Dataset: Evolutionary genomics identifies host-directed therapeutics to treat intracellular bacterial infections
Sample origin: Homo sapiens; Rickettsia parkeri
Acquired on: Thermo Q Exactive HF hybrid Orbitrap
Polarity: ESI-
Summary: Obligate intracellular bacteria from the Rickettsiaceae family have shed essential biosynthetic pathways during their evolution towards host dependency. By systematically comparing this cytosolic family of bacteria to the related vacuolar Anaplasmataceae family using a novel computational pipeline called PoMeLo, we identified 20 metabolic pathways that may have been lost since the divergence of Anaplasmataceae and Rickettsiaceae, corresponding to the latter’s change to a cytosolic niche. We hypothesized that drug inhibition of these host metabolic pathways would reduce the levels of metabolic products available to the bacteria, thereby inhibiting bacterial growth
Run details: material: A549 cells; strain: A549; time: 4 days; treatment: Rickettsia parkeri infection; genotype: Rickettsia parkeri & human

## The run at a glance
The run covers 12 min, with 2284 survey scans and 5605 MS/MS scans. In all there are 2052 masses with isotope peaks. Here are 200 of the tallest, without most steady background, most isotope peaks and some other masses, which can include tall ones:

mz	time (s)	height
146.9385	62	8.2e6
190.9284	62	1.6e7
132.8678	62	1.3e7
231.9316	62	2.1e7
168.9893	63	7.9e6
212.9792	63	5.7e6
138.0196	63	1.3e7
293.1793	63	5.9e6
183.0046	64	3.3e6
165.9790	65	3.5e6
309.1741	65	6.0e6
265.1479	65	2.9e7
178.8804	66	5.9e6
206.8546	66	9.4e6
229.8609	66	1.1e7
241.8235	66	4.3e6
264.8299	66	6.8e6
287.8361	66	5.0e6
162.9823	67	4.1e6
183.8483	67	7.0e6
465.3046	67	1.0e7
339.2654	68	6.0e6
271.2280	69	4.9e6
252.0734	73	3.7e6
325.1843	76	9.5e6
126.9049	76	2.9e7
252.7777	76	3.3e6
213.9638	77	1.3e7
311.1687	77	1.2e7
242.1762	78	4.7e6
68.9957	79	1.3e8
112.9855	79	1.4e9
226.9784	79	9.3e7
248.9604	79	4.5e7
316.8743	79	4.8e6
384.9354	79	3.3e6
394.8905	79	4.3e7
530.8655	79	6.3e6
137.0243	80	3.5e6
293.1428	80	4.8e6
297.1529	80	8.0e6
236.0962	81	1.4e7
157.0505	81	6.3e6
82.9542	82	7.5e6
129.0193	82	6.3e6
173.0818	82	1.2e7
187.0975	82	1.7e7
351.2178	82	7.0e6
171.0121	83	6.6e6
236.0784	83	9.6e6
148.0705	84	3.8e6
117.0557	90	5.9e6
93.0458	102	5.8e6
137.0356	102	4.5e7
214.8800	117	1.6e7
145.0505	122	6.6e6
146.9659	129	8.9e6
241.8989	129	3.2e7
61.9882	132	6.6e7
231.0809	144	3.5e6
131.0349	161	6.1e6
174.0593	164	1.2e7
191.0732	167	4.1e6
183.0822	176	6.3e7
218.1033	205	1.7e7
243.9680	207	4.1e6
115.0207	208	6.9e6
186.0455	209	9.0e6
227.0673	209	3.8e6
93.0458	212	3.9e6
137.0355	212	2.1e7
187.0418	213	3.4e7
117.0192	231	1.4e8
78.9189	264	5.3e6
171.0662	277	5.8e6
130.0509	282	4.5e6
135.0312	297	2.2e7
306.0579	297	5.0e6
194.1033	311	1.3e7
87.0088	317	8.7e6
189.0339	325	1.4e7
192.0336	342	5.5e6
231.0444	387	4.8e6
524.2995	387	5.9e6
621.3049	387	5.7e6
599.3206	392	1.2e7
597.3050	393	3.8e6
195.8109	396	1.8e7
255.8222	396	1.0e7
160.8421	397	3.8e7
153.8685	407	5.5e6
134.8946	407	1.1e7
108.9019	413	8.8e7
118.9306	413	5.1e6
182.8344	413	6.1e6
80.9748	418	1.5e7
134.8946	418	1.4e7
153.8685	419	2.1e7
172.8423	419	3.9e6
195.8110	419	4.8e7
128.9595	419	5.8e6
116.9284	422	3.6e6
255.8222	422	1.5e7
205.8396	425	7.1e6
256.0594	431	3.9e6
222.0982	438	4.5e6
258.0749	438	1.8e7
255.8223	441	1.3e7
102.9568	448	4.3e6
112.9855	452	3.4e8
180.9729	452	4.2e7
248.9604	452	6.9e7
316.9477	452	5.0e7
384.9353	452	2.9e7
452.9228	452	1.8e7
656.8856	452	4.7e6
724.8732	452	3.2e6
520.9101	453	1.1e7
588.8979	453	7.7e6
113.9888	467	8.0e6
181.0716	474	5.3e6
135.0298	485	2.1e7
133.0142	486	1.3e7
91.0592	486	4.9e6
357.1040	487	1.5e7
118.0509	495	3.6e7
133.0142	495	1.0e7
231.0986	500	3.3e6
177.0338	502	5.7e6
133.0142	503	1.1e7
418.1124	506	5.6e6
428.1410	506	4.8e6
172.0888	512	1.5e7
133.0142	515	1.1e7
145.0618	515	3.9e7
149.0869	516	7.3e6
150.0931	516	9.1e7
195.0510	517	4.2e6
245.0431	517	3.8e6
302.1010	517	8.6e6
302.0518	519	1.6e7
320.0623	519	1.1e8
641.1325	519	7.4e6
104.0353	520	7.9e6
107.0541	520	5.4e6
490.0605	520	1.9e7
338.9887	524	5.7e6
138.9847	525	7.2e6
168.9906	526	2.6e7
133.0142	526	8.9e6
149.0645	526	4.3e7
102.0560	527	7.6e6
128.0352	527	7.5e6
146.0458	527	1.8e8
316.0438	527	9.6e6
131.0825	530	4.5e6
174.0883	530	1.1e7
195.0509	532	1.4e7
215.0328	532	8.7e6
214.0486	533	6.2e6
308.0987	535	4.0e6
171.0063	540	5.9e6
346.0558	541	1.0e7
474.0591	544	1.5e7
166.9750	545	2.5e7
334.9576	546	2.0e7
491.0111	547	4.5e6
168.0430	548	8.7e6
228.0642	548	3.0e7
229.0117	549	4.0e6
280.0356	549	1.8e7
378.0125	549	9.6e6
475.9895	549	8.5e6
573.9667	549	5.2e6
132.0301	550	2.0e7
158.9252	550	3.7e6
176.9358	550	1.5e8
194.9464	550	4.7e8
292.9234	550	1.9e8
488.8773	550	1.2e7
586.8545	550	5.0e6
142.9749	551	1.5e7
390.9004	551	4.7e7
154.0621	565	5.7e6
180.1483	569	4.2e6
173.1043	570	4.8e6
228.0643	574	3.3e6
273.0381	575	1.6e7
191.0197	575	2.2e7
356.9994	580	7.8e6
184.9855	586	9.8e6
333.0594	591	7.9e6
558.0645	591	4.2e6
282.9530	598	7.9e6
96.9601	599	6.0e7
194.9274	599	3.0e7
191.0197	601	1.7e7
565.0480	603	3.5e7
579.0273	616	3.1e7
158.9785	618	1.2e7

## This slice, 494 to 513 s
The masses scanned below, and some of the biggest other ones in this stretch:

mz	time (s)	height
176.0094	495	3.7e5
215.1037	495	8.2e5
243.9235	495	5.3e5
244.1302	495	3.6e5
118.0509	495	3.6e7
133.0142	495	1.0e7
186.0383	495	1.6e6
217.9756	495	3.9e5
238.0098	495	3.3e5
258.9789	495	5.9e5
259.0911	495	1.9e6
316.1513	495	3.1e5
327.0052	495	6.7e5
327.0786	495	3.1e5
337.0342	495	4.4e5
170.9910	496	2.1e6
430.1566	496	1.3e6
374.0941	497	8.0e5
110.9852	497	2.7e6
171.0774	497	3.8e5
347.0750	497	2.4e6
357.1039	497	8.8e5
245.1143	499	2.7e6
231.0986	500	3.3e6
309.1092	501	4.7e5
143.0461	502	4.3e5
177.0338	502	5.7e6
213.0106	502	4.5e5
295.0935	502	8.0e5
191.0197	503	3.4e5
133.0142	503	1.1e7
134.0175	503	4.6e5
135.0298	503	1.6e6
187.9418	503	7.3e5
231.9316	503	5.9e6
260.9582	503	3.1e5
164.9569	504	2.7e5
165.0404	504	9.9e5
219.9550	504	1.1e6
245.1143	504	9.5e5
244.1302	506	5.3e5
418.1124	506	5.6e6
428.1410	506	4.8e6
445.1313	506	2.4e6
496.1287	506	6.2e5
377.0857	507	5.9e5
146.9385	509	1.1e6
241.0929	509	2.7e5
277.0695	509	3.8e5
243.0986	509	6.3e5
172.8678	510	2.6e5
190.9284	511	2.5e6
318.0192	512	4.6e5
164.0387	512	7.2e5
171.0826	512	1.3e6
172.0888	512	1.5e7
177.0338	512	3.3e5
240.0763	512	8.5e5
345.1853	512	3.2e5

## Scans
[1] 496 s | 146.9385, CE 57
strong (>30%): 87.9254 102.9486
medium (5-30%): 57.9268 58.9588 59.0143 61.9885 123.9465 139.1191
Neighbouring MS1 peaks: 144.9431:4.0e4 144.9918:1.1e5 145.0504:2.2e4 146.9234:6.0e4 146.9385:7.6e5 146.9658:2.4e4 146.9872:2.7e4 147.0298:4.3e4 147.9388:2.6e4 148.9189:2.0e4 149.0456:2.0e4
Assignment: Likely inorganic or metal-containing ion.

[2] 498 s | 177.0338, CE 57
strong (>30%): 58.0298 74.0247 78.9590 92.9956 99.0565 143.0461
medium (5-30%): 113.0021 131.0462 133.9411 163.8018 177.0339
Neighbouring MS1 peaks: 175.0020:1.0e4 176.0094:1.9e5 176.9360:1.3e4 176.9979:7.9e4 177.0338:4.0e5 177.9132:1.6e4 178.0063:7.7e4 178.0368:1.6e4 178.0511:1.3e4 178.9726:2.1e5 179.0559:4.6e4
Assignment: Ion formula C5H9N2O3S-; adduct and structure open. Likely class: Carboxylic acids and derivatives.
Peak assignments: 177.0339 = precursor; 143.0461 = C5H7N2O3-; 131.0462 = C4H7N2O3-; 99.0565 = C4H7N2O-; 74.0247 = C2H4NO2-; 58.0298 = C2H4NO-

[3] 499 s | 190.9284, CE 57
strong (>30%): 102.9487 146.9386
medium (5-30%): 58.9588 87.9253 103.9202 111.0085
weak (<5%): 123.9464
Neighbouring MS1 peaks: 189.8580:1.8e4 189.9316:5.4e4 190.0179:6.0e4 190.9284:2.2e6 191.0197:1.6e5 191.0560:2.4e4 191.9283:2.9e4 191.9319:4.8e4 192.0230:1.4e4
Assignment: Likely inorganic or metal-containing ion.

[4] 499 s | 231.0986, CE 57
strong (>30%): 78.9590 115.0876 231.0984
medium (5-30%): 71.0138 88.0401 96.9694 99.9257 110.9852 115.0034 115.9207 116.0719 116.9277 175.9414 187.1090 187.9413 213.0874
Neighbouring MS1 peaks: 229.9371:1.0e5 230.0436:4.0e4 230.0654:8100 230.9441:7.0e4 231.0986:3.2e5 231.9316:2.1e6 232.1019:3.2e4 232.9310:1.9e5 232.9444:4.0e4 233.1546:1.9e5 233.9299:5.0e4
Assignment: Ion formula C9H15N2O5-; adduct and structure open. Likely class: Carboxylic acids and derivatives.
Peak assignments: 231.0984 = precursor; 213.0874 = C9H13N2O4-; 187.1090 = C8H15N2O3-; 116.0719 = C5H10NO2-; 115.0876 = C5H11N2O-; 115.0034 = C4H3O4-; 88.0401 = C3H6NO2-; 71.0138 = C3H3O2-

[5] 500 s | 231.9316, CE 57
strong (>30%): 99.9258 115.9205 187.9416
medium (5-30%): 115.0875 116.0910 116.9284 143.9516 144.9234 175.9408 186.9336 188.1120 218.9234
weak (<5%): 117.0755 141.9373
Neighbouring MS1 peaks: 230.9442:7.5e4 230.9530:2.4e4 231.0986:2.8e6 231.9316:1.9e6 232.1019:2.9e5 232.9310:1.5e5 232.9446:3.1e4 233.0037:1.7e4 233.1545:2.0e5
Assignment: Likely inorganic or metal-containing ion.

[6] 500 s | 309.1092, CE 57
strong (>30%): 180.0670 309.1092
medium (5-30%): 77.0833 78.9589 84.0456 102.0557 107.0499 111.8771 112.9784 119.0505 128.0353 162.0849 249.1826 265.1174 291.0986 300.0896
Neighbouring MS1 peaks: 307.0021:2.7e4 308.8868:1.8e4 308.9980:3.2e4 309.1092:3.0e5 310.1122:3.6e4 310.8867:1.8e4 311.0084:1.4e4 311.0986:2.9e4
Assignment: Ion formula C14H17N2O6-; adduct and structure open. Likely class: Carboxylic acids and derivatives.
Peak assignments: 309.1092 = precursor; 291.0986 = C14H15N2O5-; 180.0670 = C9H10NO3-; 128.0353 = C5H6NO3-; 119.0505 = C8H7O-; 107.0499 = C7H7O-; 102.0557 = C4H8NO2-; 84.0456 = C4H6NO-

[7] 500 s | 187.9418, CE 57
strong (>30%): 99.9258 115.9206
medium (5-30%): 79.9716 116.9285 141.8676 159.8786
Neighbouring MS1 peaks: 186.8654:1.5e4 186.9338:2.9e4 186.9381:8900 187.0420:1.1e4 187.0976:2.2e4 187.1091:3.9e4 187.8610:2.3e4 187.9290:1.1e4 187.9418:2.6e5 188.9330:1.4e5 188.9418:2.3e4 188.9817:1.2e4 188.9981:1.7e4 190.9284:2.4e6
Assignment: Likely inorganic or metal-containing ion.

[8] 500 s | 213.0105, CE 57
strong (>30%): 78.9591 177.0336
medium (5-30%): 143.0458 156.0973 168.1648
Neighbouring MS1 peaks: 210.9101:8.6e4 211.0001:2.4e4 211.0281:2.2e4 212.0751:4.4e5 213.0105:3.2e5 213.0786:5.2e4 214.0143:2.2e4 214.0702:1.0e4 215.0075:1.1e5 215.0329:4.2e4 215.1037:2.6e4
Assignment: Ion formula C5H10ClN2O3S-; adduct and structure open.
Peak assignments: 177.0336 = C5H9N2O3S-; 143.0458 = C5H7N2O3-; 78.9591 = CClO2-

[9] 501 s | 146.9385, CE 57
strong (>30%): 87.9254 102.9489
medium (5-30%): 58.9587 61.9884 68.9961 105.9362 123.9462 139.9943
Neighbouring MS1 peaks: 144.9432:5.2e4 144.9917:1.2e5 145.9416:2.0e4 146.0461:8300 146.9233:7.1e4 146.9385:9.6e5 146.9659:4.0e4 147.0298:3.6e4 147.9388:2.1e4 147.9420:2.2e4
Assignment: Likely inorganic or metal-containing ion.

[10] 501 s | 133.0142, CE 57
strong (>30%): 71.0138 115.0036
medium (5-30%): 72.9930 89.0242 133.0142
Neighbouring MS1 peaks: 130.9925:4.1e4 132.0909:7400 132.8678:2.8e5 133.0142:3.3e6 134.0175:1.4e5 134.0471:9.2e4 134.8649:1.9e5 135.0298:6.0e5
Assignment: Ion formula C4H5O5-; adduct and structure open. Likely class: Hydroxy acids and derivatives.
Peak assignments: 133.0142 = precursor; 115.0036 = C4H3O4-; 89.0242 = C3H5O3-; 72.9930 = C2HO3-; 71.0138 = C3H3O2-

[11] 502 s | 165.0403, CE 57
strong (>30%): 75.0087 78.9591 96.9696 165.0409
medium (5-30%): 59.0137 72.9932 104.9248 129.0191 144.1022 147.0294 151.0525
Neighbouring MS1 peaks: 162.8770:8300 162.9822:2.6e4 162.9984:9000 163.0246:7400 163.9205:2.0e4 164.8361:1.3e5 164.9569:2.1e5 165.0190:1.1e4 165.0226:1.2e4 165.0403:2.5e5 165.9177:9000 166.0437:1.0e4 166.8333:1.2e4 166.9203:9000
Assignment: Ion formula C5H9O6-; adduct and structure open. The spectrum may be mixed.

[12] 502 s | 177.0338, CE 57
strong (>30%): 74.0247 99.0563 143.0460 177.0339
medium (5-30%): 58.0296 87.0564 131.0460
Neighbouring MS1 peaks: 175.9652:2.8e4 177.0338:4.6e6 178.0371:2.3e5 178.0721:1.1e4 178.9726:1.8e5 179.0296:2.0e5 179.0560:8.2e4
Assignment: [M-H]- of Cys-gly (C5H10N2O3S); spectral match. N(CC(=O)O)=C(O)C(N)CS. (Organic acids and derivatives / Carboxylic acids and derivatives).
Peak assignments: 177.0339 = precursor; 143.0460 = C5H7N2O3-; 131.0460 = C4H7N2O3-; 99.0563 = C4H7N2O-; 74.0247 = C2H4NO2- glycinate; 58.0296 = C2H4NO-

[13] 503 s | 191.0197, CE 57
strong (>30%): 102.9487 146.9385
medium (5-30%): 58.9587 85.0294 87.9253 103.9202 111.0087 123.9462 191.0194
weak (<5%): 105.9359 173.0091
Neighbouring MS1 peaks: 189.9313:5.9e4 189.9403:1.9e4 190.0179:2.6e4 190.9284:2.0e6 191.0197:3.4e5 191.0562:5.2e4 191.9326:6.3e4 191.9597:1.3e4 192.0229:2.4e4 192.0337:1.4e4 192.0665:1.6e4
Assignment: Ion formula C6H7O7-; adduct and structure open. Much of the strong signal is not assigned to this ion. The spectrum may be mixed.

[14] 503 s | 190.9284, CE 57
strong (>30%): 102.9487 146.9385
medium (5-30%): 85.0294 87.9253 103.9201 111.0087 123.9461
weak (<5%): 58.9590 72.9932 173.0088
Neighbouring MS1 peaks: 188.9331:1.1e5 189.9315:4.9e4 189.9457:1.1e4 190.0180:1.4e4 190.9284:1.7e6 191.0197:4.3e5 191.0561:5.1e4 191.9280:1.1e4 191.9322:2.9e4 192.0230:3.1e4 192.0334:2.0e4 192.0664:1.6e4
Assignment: Likely inorganic or metal-containing ion.

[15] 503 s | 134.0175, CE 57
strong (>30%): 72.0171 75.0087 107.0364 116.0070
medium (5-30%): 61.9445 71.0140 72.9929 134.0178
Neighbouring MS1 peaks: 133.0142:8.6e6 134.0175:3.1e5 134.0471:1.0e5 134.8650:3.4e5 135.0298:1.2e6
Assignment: Ion formula C4H5O5-; adduct and structure open. The selected precursor is its M+1 isotope peak.

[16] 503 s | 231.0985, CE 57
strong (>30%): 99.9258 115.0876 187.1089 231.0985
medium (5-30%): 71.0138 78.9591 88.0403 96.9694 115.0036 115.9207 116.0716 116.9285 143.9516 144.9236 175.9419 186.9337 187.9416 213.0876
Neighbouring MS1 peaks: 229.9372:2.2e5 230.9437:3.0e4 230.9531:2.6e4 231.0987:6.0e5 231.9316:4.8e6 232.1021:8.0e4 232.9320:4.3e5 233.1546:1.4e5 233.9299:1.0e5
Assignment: [M-H]- of C9H16N2O5; probably H-val-asp-oh, CC(C)C(N)C(=O)NC(CC(=O)O)C(=O)O or a near isomer. Likely class: Carboxylic acids and derivatives.
Peak assignments: 231.0985 = precursor; 213.0876 = C9H13N2O4-; 187.1089 = C8H15N2O3-; 116.0716 = C5H10NO2-; 115.0876 = C5H11N2O-; 115.0036 = C4H3O4-; 88.0403 = C3H6NO2-; 71.0138 = C3H3O2-

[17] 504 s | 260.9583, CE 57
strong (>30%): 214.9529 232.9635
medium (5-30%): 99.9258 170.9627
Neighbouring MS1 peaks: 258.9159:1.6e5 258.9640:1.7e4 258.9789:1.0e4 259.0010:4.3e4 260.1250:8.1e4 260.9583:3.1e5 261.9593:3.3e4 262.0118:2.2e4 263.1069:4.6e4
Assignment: Likely inorganic or metal-containing ion.

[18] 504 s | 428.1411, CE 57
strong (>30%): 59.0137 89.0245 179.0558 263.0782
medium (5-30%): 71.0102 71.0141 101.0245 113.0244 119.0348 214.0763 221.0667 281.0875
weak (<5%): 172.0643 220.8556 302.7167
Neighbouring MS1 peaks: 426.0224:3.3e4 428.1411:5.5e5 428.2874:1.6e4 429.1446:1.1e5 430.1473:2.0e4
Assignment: Tentatively Gal.beta.1-4GlcNAc, CC(=O)NC1C(O)OC(CO)C(OC2OC(CO)C(O)C(O)C2O)C1O or a related isomer (C14H25NO11, [M+HCOO]-). Likely class: Organooxygen compounds.
Peak assignments: 281.0875 = C10H17O9-; 221.0667 = C8H13O7-; 179.0558 = C6H11O6-; 119.0348 = C4H7O4-; 113.0244 = C5H5O3-; 101.0245 = C4H5O3-; 89.0245 = C3H5O3-; 71.0141 = C3H3O2-; 59.0137 = C2H3O2-

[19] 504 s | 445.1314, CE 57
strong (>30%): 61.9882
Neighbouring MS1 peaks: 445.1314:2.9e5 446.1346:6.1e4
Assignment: Elutes with scan 18, and together they fit one molecule, C14H25NO11, as [M+HCOO]- there and [M+NO3]- here. Without that clue: Tentative formulas, best first: C14H25N2O14- 0.42.

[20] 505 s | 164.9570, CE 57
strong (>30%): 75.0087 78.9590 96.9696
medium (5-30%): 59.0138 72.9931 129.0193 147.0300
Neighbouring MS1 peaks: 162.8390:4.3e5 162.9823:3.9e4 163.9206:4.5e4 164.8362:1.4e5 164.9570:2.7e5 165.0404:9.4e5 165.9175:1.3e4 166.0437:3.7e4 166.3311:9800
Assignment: Not annotated. The spectrum may be mixed.

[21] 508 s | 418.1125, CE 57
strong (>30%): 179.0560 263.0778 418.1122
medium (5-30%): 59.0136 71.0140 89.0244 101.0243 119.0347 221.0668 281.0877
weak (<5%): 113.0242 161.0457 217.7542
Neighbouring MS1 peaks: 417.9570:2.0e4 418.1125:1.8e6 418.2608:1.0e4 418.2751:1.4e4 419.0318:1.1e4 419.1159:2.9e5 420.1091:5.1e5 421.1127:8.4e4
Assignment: Appears at about the same time as scan 18, and together they fit one molecule, C14H25NO11, as [M+HCOO]- there and [M+Cl]- here. Tentative: Gal.beta.1-4GlcNAc (C14H25NO11, [M+Cl]-), OC1C(O)C(CO)OC(OC2C(CO)OC(O)C(NC(C)=O)C2O)C1O, or a close isomer. Belongs to Organic oxygen compounds / Organooxygen compounds.
Peak assignments: 418.1122 = precursor; 221.0668 = C8H13O7-; 179.0560 = C6H11O6-; 161.0457 = C6H9O5-; 119.0347 = C4H7O4-; 113.0242 = C5H5O3-; 101.0243 = C4H5O3-; 89.0244 = C3H5O3-; 71.0140 = C3H3O2-; 59.0136 = C2H3O2-

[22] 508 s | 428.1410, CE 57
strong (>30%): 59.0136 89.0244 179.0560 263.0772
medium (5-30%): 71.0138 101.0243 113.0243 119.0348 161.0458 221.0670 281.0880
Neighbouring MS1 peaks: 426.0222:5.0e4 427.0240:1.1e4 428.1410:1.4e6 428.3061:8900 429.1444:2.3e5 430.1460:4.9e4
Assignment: [M+HCOO]- of Gal.beta.1-4GlcNAc (C14H25NO11); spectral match. CC(=O)NC1C(O)OC(CO)C(OC2OC(CO)C(O)C(O)C2O)C1O Stereochemistry is not determined. Compound class: Organooxygen compounds.
Peak assignments: 281.0880 = C10H17O9-; 263.0772 = C10H15O8-; 221.0670 = C8H13O7-; 179.0560 = C6H11O6-; 161.0458 = C6H9O5-; 119.0348 = C4H7O4-; 113.0243 = C5H5O3-; 101.0243 = C4H5O3-; 89.0244 = C3H5O3-; 71.0138 = C3H3O2-; 59.0136 = C2H3O2-

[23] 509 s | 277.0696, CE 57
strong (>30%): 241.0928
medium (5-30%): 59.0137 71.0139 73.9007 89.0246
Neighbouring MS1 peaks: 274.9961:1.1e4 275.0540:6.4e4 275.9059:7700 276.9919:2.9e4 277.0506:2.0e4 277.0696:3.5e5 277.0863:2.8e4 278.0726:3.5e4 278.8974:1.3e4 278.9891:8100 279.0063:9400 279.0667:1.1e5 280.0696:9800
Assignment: Ion C8H18ClO8-, likely [M+Cl]- of C8H18O8; structure open.
Structure candidates for C8H18O8 [M+Cl]-, most likely first: OCC(O)C(O)C(O)C(O)C(O)C(O)CO (22%); OCC(O)C(O)C(O)(CO)C(O)C(O)CO (in silico) (4%); OCC(O)C(O)C(O)C(O)(CO)C(O)CO (in silico) (3%); not listed (71%)
Peak assignments: 241.0928 = C8H17O8-; 89.0246 = C3H5O3-; 71.0139 = C3H3O2-; 59.0137 = C2H3O2-

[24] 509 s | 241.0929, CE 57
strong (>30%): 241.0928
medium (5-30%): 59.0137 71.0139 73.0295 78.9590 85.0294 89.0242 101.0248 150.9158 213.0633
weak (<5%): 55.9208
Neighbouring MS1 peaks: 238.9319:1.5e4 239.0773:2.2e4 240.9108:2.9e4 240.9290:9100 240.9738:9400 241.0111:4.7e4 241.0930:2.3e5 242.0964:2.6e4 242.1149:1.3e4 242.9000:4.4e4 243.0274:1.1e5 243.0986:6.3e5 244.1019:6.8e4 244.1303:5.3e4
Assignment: Elutes with scan 23, and the two masses fit one molecule, C8H18O8, as [M+Cl]- there and [M-H]- here. That would make the ion C8H17O8-.
Structure candidates for C8H18O8 [M-H]-, most likely first: OCC(O)C(O)C(O)C(O)C(O)C(O)CO (28%); octane-1,2,3,4,5,6,7,7-octol, CC(O)(O)C(O)C(O)C(O)C(O)C(O)CO (4%); OCC(O)C(O)C(O)C(O)C(O)(CO)CO (in silico) (3%); not listed (65%)
Peak assignments: 241.0928 = precursor; 101.0248 = C4H5O3-; 89.0242 = C3H5O3-; 85.0294 = C4H5O2-; 73.0295 = C3H5O2-; 71.0139 = C3H3O2-; 59.0137 = C2H3O2-

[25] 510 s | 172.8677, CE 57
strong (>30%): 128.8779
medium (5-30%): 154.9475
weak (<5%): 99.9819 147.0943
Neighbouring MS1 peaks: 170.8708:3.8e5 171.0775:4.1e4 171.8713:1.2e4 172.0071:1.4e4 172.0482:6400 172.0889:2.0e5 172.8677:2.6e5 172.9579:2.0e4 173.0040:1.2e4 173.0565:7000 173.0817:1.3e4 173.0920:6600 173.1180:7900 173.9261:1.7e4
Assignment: Likely inorganic or metal-containing ion.

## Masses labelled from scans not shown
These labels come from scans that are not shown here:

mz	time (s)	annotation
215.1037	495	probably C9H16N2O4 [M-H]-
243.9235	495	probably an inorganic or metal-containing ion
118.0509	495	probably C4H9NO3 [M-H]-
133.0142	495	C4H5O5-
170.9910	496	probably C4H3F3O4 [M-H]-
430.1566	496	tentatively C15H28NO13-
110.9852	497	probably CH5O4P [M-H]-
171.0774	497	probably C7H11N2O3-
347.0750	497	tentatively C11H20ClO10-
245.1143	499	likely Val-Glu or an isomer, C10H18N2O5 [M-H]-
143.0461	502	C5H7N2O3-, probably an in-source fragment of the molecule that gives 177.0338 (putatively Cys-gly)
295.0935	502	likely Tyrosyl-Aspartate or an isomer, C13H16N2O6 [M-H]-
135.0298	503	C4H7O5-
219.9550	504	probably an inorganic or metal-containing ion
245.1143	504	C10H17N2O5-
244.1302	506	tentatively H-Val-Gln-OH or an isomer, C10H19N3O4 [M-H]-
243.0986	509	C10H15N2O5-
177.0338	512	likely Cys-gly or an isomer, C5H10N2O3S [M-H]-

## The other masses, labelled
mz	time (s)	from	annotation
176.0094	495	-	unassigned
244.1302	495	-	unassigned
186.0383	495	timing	probably [M-H+HCOONa]- of the molecule that gives 118.0509 (C4H9NO3)
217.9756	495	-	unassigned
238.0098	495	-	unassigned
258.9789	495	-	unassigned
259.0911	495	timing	probably [2M+Na-2H]- of the molecule that gives 118.0509 (C4H9NO3)
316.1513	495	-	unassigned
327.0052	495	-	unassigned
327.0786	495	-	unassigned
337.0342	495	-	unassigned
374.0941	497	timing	probably [M+NO3]- of the molecule that gives 347.0750 (tentatively C11H20O10)
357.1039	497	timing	probably [M+HCOO]- of the molecule that gives 347.0750 (tentatively C11H20O10)
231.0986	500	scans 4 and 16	likely H-val-asp-oh or an isomer, C9H16N2O5 [M-H]-
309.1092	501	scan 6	C14H17N2O6-
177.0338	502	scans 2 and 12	putatively Cys-gly, C5H10N2O3S [M-H]-
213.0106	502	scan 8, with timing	probably [M+Cl]- of the molecule that gives 177.0338 (putatively Cys-gly)
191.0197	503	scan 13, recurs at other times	probably C6H7O7- (the spectrum may be mixed) (perhaps background, or a peak's tail)
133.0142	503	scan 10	C4H5O5-
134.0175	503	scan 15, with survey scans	probably an isotope peak of 133.0142
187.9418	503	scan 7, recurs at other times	probably an inorganic or metal-containing ion (perhaps background, or a peak's tail)
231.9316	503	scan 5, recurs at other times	probably an inorganic or metal-containing ion (perhaps background, or a peak's tail)
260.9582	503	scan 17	probably an inorganic or metal-containing ion
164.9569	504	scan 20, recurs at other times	unassigned (perhaps background, or a peak's tail)
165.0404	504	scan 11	probably C5H9O6- (the spectrum may be mixed)
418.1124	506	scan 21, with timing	probably [M+Cl]- of the molecule that gives 428.1410 (putatively Gal.beta.1-4GlcNAc or an isomer)
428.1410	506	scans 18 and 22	putatively Gal.beta.1-4GlcNAc or an isomer, C14H25NO11 [M+HCOO]-
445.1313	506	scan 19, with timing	probably [M+NO3]- of the molecule that gives 428.1410 (putatively Gal.beta.1-4GlcNAc or an isomer)
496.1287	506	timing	probably [M+HCOO+HCOONa]- of the molecule that gives 428.1410 (putatively Gal.beta.1-4GlcNAc or an isomer)
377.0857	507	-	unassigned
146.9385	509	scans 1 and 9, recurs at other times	probably an inorganic or metal-containing ion (perhaps background, or a peak's tail)
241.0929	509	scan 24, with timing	probably [M-H]- of the molecule that gives 277.0695 (C8H18O8)
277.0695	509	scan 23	probably C8H18O8 [M+Cl]-
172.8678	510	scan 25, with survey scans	probably an isotope peak of 170.8708
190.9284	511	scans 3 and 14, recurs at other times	probably an inorganic or metal-containing ion (perhaps background, or a peak's tail)
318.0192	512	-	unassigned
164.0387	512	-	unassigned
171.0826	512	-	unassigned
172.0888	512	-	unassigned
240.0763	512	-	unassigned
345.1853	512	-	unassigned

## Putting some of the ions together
- At 495 s, 3 masses probably come from one molecule, C4H9NO3: 118.0509 [M-H]-, 186.0383 [M-H+HCOONa]- and 259.0911 [2M+Na-2H]-.
- At 497 s, 3 masses probably come from one molecule, C11H20O10: 347.0750 [M+Cl]-, 357.1039 [M+HCOO]- and 374.0941 [M+NO3]-.
- At 502 s, 3 masses probably come from one molecule, putatively Cys-gly (C5H10N2O3S): 177.0338 [M-H]-, 213.0106 [M+Cl]- and 143.0461 fragment.
- At 506 s, 4 masses probably come from one molecule, putatively Gal.beta.1-4GlcNAc or an isomer (C14H25NO11): 428.1410 [M+HCOO]-, 418.1124 [M+Cl]-, 445.1313 [M+NO3]- and 496.1287 [M+HCOO+HCOONa]-.
- At 509 s, 2 masses probably come from one molecule, C8H18O8: 277.0695 [M+Cl]- and 241.0929 [M-H]-.